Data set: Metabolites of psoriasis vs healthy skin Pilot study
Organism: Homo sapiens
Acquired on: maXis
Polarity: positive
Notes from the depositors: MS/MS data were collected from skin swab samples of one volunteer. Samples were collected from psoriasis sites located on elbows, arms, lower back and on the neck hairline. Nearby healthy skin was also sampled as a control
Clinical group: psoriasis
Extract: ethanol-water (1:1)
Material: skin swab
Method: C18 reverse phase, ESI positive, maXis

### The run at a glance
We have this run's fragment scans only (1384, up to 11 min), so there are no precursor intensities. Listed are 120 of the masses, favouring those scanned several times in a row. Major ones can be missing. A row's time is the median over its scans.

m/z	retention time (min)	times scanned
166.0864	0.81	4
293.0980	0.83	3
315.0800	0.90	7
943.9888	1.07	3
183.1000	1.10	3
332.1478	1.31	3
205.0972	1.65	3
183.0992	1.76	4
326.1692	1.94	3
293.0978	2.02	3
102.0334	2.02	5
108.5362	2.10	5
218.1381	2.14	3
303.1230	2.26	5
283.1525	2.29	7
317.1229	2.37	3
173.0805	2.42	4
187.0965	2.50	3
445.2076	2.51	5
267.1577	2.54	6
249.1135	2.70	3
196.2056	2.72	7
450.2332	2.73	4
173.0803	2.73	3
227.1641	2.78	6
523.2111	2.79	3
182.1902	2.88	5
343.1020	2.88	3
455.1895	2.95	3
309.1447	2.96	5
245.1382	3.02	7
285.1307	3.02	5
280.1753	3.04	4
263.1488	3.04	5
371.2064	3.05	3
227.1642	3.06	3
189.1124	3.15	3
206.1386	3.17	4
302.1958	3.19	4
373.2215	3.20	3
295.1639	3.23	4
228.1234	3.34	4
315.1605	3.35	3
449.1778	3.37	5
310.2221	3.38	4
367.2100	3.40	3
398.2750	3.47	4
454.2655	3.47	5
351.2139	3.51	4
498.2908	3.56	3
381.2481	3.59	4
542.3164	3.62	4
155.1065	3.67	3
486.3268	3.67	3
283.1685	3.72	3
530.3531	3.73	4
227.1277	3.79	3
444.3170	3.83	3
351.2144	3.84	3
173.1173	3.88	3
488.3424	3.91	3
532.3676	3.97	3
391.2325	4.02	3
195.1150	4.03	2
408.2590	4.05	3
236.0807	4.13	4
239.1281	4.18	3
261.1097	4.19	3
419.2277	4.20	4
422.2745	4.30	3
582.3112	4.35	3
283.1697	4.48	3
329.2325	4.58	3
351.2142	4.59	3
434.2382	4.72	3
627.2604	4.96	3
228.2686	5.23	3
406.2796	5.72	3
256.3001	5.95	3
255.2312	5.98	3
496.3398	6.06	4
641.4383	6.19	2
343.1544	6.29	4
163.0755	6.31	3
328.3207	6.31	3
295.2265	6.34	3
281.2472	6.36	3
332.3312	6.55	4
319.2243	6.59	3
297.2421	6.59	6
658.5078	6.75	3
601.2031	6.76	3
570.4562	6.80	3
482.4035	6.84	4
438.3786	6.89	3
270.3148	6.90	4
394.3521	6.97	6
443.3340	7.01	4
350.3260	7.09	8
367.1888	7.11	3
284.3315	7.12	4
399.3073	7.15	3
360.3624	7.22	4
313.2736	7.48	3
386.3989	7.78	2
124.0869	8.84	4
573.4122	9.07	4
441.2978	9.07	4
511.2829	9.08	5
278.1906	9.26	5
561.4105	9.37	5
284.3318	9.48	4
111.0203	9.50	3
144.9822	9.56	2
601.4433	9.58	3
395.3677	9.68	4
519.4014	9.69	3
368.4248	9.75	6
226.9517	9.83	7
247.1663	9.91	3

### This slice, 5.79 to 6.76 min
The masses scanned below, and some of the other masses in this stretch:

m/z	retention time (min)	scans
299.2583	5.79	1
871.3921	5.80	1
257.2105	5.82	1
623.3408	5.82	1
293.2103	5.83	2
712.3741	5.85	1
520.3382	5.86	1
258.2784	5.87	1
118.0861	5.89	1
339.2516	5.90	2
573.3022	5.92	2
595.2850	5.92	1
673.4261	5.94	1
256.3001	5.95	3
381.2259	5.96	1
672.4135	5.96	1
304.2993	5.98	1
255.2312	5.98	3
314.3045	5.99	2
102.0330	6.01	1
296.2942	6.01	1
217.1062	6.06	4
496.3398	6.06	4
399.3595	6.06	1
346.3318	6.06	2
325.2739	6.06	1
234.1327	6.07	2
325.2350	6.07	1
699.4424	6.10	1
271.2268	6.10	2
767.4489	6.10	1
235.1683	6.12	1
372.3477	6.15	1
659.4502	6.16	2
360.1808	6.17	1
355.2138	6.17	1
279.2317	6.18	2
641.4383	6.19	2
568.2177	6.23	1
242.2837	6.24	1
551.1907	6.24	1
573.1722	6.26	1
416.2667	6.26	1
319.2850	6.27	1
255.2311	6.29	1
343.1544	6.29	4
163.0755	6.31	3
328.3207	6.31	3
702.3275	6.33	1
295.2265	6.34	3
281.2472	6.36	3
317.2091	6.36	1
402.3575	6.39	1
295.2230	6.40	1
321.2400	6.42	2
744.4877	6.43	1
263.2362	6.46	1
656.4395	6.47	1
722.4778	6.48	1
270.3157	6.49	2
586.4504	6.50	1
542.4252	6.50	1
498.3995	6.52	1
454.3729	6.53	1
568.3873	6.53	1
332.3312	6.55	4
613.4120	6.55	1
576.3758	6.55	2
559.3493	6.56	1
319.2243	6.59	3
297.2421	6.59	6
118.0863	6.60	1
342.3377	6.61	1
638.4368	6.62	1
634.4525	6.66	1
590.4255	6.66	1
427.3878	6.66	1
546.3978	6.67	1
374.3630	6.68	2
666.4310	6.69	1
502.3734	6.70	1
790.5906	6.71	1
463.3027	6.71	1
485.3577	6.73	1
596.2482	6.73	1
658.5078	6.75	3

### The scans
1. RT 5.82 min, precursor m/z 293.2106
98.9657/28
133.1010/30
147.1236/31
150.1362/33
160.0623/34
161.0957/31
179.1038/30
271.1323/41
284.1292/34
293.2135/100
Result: Low-mass fragments fit 147.1236 C5H15N4O+, 133.1010 C10H13+.

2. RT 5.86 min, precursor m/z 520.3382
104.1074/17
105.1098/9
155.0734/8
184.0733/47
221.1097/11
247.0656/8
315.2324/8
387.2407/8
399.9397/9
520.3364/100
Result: Fragments are those of a lysophosphatidylcholine. Mass fits LPC 18:2, C26H50NO7P, as [M+H]+.
Peak formulas, by exact mass: 104.1074 = C5H14NO+; 155.0734 = C11H9N+•; 184.0733 = C5H15NO4P+; 520.3364 = C26H51NO7P+ precursor

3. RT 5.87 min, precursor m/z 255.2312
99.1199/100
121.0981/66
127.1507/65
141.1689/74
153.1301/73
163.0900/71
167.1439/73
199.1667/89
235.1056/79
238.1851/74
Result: Ion formula probably C16H31O2+. A better scan would help confirm this. Much of the strong signal is not assigned to this ion.

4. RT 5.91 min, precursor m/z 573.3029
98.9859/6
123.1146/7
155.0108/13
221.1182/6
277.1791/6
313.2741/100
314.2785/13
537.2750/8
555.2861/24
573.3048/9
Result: Tentatively the lipid LPI 16:0 (C25H49O12P, [M+H]+).
Peak formulas, by exact mass: 155.0108 = C3H8O5P+; 277.1791 = C17H25O3+; 313.2741 = C19H37O3+; 573.3048 = C25H50O12P+ precursor

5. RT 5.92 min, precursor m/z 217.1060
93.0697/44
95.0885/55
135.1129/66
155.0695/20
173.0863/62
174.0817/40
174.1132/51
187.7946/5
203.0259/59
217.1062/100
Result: Low-mass fragments fit 135.1129 C5H15N2O2+, 93.0697 C7H9+.

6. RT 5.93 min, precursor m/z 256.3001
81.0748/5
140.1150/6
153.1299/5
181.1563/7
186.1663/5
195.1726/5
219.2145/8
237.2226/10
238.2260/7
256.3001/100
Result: Ion formula probably C17H38N+.

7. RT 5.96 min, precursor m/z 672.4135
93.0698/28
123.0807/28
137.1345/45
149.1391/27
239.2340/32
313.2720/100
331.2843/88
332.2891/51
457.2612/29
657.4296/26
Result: Low-mass fragments fit 149.1391 C5H17N4O+, 123.0807 C8H11O+, 93.0698 C7H9+.

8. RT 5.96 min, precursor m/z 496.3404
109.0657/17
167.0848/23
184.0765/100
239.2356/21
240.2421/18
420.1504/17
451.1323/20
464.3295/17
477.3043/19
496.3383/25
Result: Ion formula probably C24H51NO7P+.

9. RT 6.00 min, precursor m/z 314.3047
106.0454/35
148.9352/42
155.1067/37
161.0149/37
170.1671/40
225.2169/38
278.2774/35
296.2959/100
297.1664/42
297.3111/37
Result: Ion formula probably C19H40NO2+. A better scan would help confirm this. Much of the strong signal is not assigned to this ion.

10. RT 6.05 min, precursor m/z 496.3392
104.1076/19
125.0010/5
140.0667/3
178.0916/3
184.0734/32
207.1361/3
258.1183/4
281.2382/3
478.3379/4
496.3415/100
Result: lysophosphatidylcholine; LPC 16:0; C24H50NO7P; [M+H]+.
Peak formulas, by exact mass: 104.1076 = C5H14NO+; 184.0734 = C5H15NO4P+; 496.3415 = C24H51NO7P+ precursor

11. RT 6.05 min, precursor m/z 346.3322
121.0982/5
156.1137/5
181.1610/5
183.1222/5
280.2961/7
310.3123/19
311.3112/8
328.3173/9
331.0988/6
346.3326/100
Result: Ion formula probably C20H44NO3+.

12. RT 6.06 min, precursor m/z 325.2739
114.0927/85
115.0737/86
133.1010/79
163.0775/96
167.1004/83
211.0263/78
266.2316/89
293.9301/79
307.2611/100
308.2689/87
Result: No confident match or formula.

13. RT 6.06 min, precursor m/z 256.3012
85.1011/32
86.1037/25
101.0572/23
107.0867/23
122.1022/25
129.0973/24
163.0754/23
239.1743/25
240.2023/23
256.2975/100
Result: Low-mass fragments fit 85.1011 C6H13+.

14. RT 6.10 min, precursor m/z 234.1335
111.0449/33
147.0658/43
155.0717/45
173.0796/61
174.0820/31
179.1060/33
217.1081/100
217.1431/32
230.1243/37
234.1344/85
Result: The ion is C10H20NO5+.

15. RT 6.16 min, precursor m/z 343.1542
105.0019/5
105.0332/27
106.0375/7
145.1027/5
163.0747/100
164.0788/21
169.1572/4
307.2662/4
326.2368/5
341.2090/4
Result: Tentatively Di(propylene glycol) dibenzoate, CC(COCC(C)OC(=O)c1ccccc1)OC(=O)c1ccccc1 or a related isomer (C20H22O5, [M+H]+). A better scan would help confirm this.
Peak formulas, by exact mass: 105.0332 = C7H5O+; 163.0747 = C10H11O2+
Possible structures for C20H22O5 [M+H]+ (probability): Di(propylene glycol) dibenzoate, CC(COCC(C)OC(=O)c1ccccc1)OC(=O)c1ccccc1 (39%); 2-(2-benzoyloxypropoxy)propyl benzoate, CC(COC(=O)c1ccccc1)OCC(C)OC(=O)c1ccccc1 (6%); 3-(3-benzoyloxypropoxy)propyl benzoate, O=C(OCCCOCCCOC(=O)c1ccccc1)c1ccccc1 (5%); something else (50%)

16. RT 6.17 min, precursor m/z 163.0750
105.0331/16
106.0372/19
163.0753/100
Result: The ion is C10H11O2+. May be an in-source fragment.

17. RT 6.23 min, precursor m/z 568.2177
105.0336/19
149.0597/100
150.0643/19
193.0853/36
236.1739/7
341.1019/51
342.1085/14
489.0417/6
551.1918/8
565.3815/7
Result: Likely formula C30H30O10 ([M+NH4]+, ion C30H34NO10+). Class: Benzene and substituted derivatives.
Peak formulas, by exact mass: 105.0336 = C7H5O+; 149.0597 = C9H9O2+; 193.0853 = C11H13O3+; 341.1019 = C19H17O6+; 342.1085 = C19H18O6+•; 551.1918 = C30H31O10+
Possible structures for C30H30O10 [M+NH4]+ (probability): O=C(OCCOCCOC(=O)c1ccccc1C(=O)OCCOCCOC(=O)c1ccccc1)c1ccccc1 (in silico) (15%); O=C(OCCOCCOC(=O)c1ccc(C(=O)OCCOCCOC(=O)c2ccccc2)cc1)c1ccccc1 (in silico) (6%); something else (79%)

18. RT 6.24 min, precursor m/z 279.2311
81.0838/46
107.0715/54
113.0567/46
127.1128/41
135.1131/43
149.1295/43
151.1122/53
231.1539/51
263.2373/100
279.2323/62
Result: Ion formula probably C18H31O2+. A better scan would help confirm this. Much of the strong signal is not assigned to this ion.

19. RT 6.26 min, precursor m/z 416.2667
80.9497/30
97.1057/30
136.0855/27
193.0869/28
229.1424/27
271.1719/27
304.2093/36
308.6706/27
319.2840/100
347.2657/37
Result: No annotation.

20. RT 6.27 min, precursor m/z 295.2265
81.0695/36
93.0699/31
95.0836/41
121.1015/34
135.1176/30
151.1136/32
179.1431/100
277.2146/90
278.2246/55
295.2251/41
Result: The ion is C18H31O3+.

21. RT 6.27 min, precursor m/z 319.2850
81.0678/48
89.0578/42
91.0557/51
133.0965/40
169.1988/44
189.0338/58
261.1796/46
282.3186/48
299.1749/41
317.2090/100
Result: No confident match or formula.

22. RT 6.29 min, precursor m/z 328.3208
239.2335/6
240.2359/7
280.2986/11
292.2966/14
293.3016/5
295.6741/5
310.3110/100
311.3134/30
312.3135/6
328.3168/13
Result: Likely formula C20H41NO2 ([M+H]+, ion C20H42NO2+).
Peak formulas, by exact mass: 280.2986 = C19H38N+; 310.3110 = C20H40NO+
Possible structures for C20H41NO2 [M+H]+ (probability): N,N-Dimethylsphingosine, CCCCCCCCCCCCCC=CC(O)C(CO)N(C)C (9%); 2-(methylamino)nonadec-4-ene-1,3-diol, CCCCCCCCCCCCCCC=CC(O)C(CO)NC (4%); something else (87%)

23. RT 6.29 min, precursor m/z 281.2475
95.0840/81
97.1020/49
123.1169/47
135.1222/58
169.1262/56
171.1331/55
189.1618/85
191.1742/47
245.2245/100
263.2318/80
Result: The ion is C18H33O2+. Much of the strong signal is not assigned to this ion.

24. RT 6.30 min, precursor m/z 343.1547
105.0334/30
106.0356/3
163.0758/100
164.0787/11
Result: Tentatively Di(propylene glycol) dibenzoate, CC(COCC(C)OC(=O)c1ccccc1)OC(=O)c1ccccc1 (C20H22O5, [M+H]+). Class: Benzene and substituted derivatives.
Peak formulas, by exact mass: 105.0334 = C7H5O+; 163.0758 = C10H11O2+
Possible structures for C20H22O5 [M+H]+ (probability): Di(propylene glycol) dibenzoate, CC(COCC(C)OC(=O)c1ccccc1)OC(=O)c1ccccc1 (61%); 2-(2-benzoyloxypropoxy)propyl benzoate, CC(COC(=O)c1ccccc1)OCC(C)OC(=O)c1ccccc1 (11%); 3-(3-benzoyloxypropoxy)propyl benzoate, O=C(OCCCOCCCOC(=O)c1ccccc1)c1ccccc1 (10%); 2-(1-benzoyloxypropan-2-yloxy)propyl benzoate, CC(COC(=O)c1ccccc1)OC(C)COC(=O)c1ccccc1 (9%); something else (9%)

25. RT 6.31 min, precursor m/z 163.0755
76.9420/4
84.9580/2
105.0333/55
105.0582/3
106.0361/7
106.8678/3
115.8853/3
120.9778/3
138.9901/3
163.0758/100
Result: The ion is C10H11O2+. May be an in-source fragment.
Peak formulas, by exact mass: 105.0333 = C7H5O+; 163.0758 = C10H11O2+ precursor

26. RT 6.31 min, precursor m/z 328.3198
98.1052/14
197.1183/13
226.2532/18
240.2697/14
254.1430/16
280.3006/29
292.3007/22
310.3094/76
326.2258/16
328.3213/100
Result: The ion is C20H42NO2+. A better scan would help confirm this.

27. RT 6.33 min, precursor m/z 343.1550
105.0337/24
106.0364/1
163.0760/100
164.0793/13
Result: Tentatively Di(propylene glycol) dibenzoate, CC(COCC(C)OC(=O)c1ccccc1)OC(=O)c1ccccc1 (C20H22O5, [M+H]+). Class: Benzene and substituted derivatives.
Peak formulas, by exact mass: 105.0337 = C7H5O+; 163.0760 = C10H11O2+
Possible structures for C20H22O5 [M+H]+ (probability): Di(propylene glycol) dibenzoate, CC(COCC(C)OC(=O)c1ccccc1)OC(=O)c1ccccc1 (61%); 2-(2-benzoyloxypropoxy)propyl benzoate, CC(COC(=O)c1ccccc1)OCC(C)OC(=O)c1ccccc1 (11%); 3-(3-benzoyloxypropoxy)propyl benzoate, O=C(OCCCOCCCOC(=O)c1ccccc1)c1ccccc1 (10%); 2-(1-benzoyloxypropan-2-yloxy)propyl benzoate, CC(COC(=O)c1ccccc1)OC(C)COC(=O)c1ccccc1 (9%); something else (9%)

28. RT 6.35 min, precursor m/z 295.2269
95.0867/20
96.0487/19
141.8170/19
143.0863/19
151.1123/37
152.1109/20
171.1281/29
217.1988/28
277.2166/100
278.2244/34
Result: The ion is C18H31O3+. Much of the strong signal is not assigned to this ion.

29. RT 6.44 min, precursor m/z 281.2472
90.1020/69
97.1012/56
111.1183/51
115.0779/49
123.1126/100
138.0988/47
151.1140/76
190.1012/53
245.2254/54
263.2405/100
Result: The ion is C18H33O2+. Much of the strong signal is not assigned to this ion.

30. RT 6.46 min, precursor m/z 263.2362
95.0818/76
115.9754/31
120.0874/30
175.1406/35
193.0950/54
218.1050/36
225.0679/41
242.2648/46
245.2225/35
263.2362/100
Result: Ion formula probably C18H31O+. This ion alone may not settle the call. Much of the strong signal is not assigned to this ion.

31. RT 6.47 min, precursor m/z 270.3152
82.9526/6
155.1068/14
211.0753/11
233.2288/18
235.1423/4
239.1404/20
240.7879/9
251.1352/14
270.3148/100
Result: Ion formula probably C18H40N+. A better scan would help confirm this.

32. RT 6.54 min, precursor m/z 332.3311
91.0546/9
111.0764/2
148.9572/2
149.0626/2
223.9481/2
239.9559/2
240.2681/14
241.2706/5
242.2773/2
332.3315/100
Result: Tentatively Benzyl-dimethyl-tetradecylammonium, CCCCCCCCCCCCCC[N+](C)(C)Cc1ccccc1 or a related isomer (C23H42N, [M]+).
Peak formulas, by exact mass: 91.0546 = C7H7+; 240.2681 = C16H34N+; 332.3315 = C23H42N+ precursor

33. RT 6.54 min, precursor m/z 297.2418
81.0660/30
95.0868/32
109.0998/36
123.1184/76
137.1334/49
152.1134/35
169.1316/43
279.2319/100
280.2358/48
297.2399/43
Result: The ion is C18H33O3+. A better scan would help confirm this. Much of the strong signal is not assigned to this ion.

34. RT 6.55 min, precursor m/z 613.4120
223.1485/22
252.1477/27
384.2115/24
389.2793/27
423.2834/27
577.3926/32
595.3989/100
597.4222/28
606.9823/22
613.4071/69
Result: Neutral losses: H2O to 595.3989.

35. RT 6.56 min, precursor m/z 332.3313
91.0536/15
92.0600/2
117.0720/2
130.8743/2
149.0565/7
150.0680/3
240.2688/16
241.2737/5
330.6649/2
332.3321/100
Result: Tentatively Benzyl-dimethyl-tetradecylammonium, CCCCCCCCCCCCCC[N+](C)(C)Cc1ccccc1 or a related isomer (C23H42N, [M]+).

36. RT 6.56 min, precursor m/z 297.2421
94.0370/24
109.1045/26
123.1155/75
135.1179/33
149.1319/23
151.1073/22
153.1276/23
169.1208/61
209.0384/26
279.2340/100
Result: Ion formula probably C18H33O3+. Much of the strong signal is not assigned to this ion.

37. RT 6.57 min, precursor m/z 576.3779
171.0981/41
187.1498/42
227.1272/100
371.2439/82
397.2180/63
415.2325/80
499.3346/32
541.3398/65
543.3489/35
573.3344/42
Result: Neutral losses: H2O + NH3 to 541.3398.

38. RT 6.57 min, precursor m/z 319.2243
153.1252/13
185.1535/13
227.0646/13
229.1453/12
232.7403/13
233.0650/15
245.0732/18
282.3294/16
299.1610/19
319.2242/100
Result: The ion is C18H32NaO3+. This ion alone may not settle the call.

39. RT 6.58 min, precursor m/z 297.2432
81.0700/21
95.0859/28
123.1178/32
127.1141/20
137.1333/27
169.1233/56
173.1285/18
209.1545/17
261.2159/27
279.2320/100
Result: The ion is C18H33O3+. A better scan would help confirm this.
Peak formulas, by exact mass: 81.0700 = C6H9+; 95.0859 = C7H11+; 137.1333 = C10H17+; 169.1233 = C10H17O2+; 209.1545 = C13H21O2+; 279.2320 = C18H31O2+

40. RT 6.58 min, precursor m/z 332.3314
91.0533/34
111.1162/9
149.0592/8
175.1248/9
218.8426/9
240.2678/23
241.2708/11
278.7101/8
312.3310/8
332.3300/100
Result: Tentatively Benzyl-dimethyl-tetradecylammonium, CCCCCCCCCCCCCC[N+](C)(C)Cc1ccccc1 or a related isomer (C23H42N, [M]+).

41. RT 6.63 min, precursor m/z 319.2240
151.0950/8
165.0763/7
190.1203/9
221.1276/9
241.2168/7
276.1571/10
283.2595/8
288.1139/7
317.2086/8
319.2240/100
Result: The ion is C18H32NaO3+. This ion alone may not settle the call.

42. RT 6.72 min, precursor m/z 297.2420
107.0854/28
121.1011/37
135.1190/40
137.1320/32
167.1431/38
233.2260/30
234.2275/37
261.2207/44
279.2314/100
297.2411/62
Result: The ion is C18H33O3+.

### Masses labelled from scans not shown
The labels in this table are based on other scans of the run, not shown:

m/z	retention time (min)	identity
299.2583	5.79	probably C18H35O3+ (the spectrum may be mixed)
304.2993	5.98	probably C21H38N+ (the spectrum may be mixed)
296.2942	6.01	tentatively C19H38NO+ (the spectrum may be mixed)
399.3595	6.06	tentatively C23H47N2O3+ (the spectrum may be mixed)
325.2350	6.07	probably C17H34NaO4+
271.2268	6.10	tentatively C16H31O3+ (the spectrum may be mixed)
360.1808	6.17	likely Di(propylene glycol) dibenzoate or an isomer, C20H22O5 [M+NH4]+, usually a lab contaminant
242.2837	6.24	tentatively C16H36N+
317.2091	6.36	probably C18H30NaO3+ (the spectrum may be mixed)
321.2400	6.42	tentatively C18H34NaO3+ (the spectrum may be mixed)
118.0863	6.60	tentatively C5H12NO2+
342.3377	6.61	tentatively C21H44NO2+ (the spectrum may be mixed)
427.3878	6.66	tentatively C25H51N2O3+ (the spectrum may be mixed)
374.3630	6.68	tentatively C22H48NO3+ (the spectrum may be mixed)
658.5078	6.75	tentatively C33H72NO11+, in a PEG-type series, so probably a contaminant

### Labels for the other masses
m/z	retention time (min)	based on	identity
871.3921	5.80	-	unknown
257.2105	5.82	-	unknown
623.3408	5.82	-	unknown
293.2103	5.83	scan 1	unknown
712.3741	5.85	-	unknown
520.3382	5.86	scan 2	LPC 18:2, C26H50NO7P [M+H]+
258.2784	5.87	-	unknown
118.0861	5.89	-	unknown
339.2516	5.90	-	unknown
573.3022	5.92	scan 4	tentatively LPI 16:0, C25H49O12P [M+H]+
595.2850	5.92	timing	probably [M+Na]+ of the molecule that gives 573.3022 (tentatively LPI 16:0)
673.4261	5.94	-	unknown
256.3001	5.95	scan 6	tentatively C17H38N+
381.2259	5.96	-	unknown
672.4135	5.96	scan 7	unknown
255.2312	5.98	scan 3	tentatively C16H31O2+ (the spectrum may be mixed)
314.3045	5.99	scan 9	tentatively C19H40NO2+ (the spectrum may be mixed)
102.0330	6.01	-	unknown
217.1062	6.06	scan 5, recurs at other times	unknown (perhaps background, or a peak's tail)
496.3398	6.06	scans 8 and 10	LPC 16:0, C24H50NO7P [M+H]+
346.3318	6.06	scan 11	tentatively C20H44NO3+
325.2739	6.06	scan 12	unknown
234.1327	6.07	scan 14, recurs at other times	probably C10H20NO5+ (perhaps background, or a peak's tail)
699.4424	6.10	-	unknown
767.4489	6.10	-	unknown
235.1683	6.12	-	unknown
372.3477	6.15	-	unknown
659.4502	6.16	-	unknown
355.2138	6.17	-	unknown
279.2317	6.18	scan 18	tentatively C18H31O2+ (the spectrum may be mixed)
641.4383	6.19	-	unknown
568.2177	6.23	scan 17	probably C30H30O10 [M+NH4]+
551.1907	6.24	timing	probably [M+H]+ of the molecule that gives 568.2177 (C30H30O10)
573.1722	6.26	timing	probably [M+Na]+ of the molecule that gives 568.2177 (C30H30O10)
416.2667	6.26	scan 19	unknown
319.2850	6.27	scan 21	unknown
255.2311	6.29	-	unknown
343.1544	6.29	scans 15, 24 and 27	tentatively Di(propylene glycol) dibenzoate or an isomer, C20H22O5 [M+H]+, usually a lab contaminant
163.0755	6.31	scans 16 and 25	probably C10H11O2+
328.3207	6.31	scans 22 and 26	probably C20H41NO2 [M+H]+
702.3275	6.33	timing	probably [2M+NH4]+ of the molecule that gives 343.1544 (tentatively Di(propylene glycol) dibenzoate or an isomer), usually a lab contaminant
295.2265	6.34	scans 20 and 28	probably C18H31O3+
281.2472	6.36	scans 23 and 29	probably C18H33O2+ (the spectrum may be mixed)
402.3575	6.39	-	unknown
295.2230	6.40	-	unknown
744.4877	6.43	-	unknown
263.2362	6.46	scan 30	tentatively C18H31O+ (the spectrum may be mixed)
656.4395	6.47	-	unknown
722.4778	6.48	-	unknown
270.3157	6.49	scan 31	tentatively C18H40N+
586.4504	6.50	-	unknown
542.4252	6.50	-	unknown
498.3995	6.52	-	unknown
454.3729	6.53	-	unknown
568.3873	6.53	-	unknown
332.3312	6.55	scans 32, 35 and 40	tentatively Benzyl-dimethyl-tetradecylammonium or an isomer, C23H42N [M]+, usually a lab contaminant
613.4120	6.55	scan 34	unknown
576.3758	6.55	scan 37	unknown
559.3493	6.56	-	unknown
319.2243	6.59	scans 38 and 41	probably C18H32NaO3+
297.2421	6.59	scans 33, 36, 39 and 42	probably C18H33O3+ (the spectrum may be mixed)
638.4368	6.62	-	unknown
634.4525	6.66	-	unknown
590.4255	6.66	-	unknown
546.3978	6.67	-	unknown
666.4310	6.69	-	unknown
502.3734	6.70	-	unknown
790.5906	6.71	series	likely a PEG-type polymer or detergent, in a series 44.026 Da apart in neutral mass
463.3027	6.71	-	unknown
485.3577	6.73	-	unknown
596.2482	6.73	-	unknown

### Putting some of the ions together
- At 5.92 min, 2 masses probably come from one molecule, tentatively LPI 16:0 (C25H49O12P): 573.3022 [M+H]+ and 595.2850 [M+Na]+.
- At 6.23 min, 3 masses probably come from one molecule, C30H30O10: 568.2177 [M+NH4]+, 551.1907 [M+H]+ and 573.1722 [M+Na]+.
- At 6.29 min, 2 masses probably come from one molecule, tentatively Di(propylene glycol) dibenzoate or an isomer (C20H22O5), usually a lab contaminant: 343.1544 [M+H]+ and 702.3275 [2M+NH4]+.